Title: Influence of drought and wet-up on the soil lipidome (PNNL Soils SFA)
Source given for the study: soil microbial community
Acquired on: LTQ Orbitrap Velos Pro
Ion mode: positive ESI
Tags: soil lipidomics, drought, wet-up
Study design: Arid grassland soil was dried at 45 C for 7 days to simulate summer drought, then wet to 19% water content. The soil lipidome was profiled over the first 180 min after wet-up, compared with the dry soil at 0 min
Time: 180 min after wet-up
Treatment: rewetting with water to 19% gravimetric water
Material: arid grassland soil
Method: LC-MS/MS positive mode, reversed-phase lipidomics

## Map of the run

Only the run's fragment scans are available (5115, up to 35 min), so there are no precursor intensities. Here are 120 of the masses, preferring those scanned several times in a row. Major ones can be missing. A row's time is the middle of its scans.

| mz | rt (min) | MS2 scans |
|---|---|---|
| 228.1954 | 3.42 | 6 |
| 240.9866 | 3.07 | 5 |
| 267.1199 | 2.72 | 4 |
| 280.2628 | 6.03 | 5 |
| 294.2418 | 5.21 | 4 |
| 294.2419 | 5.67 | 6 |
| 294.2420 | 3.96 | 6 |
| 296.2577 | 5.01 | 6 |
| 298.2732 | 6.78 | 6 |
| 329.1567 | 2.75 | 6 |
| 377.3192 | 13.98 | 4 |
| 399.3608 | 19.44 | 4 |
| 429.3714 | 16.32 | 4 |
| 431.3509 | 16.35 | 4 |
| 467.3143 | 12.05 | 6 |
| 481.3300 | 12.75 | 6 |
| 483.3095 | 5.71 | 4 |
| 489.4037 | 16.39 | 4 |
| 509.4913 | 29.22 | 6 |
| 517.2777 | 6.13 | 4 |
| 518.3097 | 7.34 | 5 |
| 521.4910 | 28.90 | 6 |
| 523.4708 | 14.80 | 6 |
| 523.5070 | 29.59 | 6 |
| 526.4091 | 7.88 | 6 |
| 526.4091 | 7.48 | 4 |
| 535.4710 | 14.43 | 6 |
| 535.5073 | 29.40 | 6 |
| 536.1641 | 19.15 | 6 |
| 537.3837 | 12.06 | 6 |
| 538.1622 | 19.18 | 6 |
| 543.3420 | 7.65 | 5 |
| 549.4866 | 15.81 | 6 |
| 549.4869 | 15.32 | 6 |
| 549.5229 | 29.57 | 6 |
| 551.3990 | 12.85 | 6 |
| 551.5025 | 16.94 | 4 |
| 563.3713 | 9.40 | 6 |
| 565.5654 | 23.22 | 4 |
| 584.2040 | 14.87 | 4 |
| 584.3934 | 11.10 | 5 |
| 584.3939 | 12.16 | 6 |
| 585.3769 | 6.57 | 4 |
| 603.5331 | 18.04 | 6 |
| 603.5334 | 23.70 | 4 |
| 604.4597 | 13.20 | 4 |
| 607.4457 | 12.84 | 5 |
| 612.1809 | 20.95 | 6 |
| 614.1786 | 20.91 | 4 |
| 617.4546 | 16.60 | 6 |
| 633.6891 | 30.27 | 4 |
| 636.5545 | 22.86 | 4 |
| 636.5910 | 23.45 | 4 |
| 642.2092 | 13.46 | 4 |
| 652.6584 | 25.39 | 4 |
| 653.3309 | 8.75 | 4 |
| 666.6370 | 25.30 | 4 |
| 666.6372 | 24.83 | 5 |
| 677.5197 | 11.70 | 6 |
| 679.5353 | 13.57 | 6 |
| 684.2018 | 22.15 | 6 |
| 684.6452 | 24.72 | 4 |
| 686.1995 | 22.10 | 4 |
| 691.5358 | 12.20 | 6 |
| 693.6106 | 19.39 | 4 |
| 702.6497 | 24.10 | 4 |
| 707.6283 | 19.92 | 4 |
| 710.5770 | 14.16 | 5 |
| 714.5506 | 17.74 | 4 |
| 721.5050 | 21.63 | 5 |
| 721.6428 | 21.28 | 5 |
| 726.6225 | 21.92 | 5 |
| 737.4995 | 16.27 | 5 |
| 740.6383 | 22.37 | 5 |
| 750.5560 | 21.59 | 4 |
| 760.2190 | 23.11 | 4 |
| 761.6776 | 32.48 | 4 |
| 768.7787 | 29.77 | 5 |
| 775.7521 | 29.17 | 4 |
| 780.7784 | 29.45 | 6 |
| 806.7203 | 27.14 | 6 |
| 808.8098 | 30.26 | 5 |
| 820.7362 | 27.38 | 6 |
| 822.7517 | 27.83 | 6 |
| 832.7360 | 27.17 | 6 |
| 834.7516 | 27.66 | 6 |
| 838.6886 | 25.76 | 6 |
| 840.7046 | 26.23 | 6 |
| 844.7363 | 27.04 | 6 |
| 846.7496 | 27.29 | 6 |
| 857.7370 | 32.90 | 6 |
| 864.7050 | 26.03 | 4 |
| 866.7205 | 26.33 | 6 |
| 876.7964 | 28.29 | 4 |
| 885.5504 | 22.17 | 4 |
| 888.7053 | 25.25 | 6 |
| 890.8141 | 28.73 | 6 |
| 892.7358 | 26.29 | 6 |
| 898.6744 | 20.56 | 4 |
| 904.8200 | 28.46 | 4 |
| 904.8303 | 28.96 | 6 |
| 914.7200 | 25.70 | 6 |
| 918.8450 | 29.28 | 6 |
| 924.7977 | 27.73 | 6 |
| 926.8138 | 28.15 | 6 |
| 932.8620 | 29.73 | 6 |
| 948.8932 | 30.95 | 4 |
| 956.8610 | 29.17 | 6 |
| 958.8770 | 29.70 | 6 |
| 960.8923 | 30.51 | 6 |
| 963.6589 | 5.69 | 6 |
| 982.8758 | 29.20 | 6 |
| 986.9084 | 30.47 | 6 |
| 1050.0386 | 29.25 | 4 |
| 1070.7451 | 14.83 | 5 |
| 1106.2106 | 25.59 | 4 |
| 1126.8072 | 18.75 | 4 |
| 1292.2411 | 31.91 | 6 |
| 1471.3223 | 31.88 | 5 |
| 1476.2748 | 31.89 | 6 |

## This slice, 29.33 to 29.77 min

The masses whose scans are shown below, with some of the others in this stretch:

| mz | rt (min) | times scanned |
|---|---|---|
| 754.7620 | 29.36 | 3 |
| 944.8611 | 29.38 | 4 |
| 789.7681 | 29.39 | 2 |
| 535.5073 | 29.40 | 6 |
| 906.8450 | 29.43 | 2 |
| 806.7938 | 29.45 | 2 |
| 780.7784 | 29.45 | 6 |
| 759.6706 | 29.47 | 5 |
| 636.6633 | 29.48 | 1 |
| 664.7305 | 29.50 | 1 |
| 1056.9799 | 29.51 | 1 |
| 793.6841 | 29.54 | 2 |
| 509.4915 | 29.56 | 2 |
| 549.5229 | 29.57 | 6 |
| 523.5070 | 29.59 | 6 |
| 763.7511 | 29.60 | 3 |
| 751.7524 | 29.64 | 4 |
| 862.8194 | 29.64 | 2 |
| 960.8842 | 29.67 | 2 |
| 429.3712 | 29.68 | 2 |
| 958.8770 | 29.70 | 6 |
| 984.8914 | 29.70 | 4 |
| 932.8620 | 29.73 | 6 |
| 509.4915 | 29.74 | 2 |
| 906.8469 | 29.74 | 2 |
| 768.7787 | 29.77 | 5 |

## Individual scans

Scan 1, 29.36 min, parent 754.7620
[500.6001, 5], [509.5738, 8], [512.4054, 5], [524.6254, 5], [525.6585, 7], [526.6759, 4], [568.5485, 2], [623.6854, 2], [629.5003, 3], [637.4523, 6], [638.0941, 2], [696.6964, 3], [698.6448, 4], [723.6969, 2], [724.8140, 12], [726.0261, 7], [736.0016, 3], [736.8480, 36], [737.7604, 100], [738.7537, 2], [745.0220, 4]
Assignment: Best ion formula, uncertain: C48H100NO4+. A better scan would help confirm this. Confidence 0.70.

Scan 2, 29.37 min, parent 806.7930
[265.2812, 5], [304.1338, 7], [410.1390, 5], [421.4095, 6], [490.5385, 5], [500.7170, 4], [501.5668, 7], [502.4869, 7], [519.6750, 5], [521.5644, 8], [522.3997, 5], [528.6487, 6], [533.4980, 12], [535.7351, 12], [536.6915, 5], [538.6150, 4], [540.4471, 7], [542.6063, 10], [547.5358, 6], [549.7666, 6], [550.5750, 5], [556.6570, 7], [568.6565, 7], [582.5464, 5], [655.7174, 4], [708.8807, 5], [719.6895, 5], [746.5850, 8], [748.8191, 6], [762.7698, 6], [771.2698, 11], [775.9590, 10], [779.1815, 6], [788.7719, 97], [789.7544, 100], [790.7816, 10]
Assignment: Best ion formula, uncertain: C52H104NO4+.

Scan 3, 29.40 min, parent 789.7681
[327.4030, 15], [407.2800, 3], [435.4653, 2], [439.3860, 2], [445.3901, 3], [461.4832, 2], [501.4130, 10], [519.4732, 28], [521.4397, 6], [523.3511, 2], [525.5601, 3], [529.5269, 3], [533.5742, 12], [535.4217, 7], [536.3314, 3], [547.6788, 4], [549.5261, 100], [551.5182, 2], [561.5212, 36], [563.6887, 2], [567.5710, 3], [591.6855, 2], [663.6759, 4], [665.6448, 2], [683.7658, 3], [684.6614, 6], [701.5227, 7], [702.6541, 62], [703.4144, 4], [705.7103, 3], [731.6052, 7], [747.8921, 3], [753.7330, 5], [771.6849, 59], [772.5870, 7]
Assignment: Best ion formula, uncertain: C52H101O4+. Another ion of the same compound would help confirm this.

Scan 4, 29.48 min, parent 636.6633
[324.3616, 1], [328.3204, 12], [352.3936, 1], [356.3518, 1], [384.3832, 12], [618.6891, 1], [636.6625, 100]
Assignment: Best ion formula, uncertain: C42H86NO2+. Confidence 0.87.
Assigned peaks: m/z 636.6625 C42H86NO2+ (precursor); m/z 384.3832 C24H50NO2+; m/z 356.3518 C22H46NO2+; m/z 352.3936 C24H50N+; m/z 328.3204 C20H42NO2+; m/z 324.3616 C22H46N+

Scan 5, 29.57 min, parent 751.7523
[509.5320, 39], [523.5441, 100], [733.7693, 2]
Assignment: The ion is C49H99O4+. Confidence 0.92.
Assigned peaks: m/z 523.5441 C35H71O2+

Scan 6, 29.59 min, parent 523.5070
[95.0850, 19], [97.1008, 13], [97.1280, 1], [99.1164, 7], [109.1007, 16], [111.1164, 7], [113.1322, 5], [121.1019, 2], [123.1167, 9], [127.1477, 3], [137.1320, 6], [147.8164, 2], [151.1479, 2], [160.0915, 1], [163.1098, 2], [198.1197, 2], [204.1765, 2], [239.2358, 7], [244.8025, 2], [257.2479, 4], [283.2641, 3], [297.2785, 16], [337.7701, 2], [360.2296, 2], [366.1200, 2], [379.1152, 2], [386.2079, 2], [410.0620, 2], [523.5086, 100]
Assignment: Best ion formula, uncertain: C34H67O3+. A better scan would help confirm this. Confidence 0.73.
Assigned peaks: m/z 523.5086 C34H67O3+ (precursor); m/z 297.2785 C19H37O2+; m/z 257.2479 C16H33O2+; m/z 239.2358 C16H31O+; m/z 151.1479 C11H19+; m/z 137.1320 C10H17+; m/z 127.1477 C9H19+; m/z 123.1167 C9H15+; m/z 113.1322 C8H17+; m/z 111.1164 C8H15+; m/z 109.1007 C8H13+; m/z 99.1164 C7H15+; m/z 97.1008 C7H13+; m/z 95.0850 C7H11+

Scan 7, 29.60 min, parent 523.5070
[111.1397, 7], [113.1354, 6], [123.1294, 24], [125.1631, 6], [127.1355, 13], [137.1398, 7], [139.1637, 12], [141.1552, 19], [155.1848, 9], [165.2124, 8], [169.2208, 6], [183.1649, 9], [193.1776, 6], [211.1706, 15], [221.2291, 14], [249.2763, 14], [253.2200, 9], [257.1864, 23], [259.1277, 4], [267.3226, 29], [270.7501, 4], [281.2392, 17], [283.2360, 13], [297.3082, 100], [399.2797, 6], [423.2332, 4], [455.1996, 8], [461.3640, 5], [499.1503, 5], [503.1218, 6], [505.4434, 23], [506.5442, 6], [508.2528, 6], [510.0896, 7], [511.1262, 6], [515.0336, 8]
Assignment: Best ion formula, uncertain: C34H67O3+. A better scan would help confirm this. Much of the strong signal is not assigned to this ion.

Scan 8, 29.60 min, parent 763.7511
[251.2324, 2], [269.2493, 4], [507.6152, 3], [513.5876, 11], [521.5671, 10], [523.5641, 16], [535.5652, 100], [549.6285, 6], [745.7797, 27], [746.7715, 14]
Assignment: Best ion formula, uncertain: C50H99O4+. A better scan would help confirm this.

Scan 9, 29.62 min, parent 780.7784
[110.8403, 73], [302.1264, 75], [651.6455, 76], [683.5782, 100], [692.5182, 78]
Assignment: Best ion formula, uncertain: C50H102NO4+. A better scan would help confirm this.

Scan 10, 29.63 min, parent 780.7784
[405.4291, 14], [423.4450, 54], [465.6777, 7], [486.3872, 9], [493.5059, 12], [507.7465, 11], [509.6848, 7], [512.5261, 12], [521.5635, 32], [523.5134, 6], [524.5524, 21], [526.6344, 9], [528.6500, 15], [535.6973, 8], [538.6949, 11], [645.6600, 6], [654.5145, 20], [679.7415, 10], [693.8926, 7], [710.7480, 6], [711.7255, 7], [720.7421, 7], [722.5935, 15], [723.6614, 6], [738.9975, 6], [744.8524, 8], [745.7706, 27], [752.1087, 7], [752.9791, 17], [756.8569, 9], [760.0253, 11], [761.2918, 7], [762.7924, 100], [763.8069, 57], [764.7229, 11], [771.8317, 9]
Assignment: Best ion formula, uncertain: C50H102NO4+. A better scan would help confirm this.

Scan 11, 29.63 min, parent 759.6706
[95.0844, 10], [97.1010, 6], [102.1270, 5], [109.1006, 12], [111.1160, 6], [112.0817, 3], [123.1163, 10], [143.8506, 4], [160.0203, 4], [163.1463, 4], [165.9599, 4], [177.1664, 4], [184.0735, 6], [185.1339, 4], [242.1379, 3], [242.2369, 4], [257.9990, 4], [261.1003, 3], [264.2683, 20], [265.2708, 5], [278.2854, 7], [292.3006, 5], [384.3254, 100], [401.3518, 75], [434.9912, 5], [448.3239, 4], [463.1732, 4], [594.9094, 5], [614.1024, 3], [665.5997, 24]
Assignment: Low-mass fragments fit 123.1163 C9H15+, 111.1160 C8H15+, 109.1006 C8H13+, 97.1010 C7H13+. Ranked ion formulas (unconfirmed): C44H92N2O5P+ 0.18; C51H87N2O2+ 0.09.

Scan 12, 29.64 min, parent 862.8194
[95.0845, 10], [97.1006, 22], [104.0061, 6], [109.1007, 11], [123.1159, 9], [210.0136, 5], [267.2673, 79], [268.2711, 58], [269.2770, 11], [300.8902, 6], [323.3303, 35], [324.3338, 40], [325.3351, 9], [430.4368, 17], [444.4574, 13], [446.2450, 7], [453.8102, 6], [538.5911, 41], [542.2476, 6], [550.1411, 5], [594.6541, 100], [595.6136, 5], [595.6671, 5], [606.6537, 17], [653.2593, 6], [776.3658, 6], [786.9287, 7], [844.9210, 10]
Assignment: Best ion formula, uncertain: C55H108NO5+. Confidence 0.73.
Assigned peaks: m/z 606.6537 C41H84NO+; m/z 594.6541 C40H84NO+; m/z 538.5911 C36H76NO+; m/z 323.3303 C22H43O+; m/z 267.2673 C18H35O+; m/z 123.1159 C9H15+; m/z 109.1007 C8H13+; m/z 97.1006 C7H13+; m/z 95.0845 C7H11+

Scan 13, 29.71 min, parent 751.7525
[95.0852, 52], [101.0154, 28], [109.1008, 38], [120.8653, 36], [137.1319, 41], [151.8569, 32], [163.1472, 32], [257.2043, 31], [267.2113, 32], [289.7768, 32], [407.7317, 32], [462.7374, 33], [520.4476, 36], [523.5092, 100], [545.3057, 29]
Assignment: Best ion formula, uncertain: C49H99O4+. A better scan would help confirm this.

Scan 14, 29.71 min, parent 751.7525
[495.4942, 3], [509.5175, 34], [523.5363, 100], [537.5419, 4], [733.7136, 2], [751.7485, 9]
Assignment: Best ion formula, uncertain: C49H99O4+. A better scan would help confirm this. Much of the strong signal is not assigned to this ion.

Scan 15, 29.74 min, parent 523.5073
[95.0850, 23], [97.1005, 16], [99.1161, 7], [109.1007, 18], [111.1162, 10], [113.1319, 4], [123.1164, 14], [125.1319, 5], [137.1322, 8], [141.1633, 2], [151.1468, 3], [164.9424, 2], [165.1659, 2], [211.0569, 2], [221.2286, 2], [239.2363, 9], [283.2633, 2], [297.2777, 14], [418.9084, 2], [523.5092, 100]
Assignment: Best ion formula, uncertain: C34H67O3+. A better scan would help confirm this. Confidence 0.78.
Assigned peaks: m/z 523.5092 C34H67O3+ (precursor); m/z 297.2777 C19H37O2+; m/z 283.2633 C18H35O2+; m/z 239.2363 C16H31O+; m/z 151.1468 C11H19+; m/z 141.1633 C10H21+; m/z 137.1322 C10H17+; m/z 125.1319 C9H17+; m/z 123.1164 C9H15+; m/z 113.1319 C8H17+; m/z 111.1162 C8H15+; m/z 109.1007 C8H13+; m/z 99.1161 C7H15+; m/z 97.1005 C7H13+; m/z 95.0850 C7H11+

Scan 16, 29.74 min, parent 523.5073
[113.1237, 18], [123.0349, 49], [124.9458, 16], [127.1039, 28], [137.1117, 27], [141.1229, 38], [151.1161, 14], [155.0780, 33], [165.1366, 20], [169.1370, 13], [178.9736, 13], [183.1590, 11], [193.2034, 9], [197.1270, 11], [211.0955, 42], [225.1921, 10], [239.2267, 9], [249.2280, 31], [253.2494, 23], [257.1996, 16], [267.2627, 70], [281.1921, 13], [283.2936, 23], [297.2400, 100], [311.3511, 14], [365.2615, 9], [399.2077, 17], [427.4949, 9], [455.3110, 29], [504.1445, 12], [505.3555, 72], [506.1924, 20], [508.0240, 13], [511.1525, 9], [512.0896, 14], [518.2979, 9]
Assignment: Best ion formula, uncertain: C34H67O3+.

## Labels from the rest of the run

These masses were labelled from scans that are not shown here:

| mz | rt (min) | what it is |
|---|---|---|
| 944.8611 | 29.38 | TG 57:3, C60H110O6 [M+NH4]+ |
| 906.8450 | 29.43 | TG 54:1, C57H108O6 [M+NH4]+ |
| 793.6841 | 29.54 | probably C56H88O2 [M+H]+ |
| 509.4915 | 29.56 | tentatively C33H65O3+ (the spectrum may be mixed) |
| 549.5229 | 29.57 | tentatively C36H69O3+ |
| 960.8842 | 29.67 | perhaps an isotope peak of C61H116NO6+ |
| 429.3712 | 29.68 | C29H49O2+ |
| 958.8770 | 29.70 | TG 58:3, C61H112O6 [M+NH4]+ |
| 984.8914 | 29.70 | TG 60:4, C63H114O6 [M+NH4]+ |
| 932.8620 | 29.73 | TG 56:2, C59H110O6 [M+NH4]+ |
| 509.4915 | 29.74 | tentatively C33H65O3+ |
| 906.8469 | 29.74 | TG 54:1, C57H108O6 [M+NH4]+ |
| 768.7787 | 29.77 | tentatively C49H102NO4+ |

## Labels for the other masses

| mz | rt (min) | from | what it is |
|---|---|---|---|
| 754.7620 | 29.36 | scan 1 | tentatively C48H100NO4+ |
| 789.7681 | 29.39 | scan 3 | tentatively C52H101O4+ |
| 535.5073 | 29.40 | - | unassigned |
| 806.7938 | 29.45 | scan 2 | tentatively C52H104NO4+ |
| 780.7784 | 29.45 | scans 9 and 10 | tentatively C50H102NO4+ |
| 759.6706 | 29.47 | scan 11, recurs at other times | unassigned (perhaps background, or a peak's tail) |
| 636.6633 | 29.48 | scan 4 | tentatively C42H86NO2+ |
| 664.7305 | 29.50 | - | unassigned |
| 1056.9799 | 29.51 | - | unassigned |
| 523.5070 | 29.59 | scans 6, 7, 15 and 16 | tentatively C34H67O3+ |
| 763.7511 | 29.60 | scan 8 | tentatively C50H99O4+ |
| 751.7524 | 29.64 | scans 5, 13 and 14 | C49H99O4+ |
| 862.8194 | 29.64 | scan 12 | tentatively C55H108NO5+ |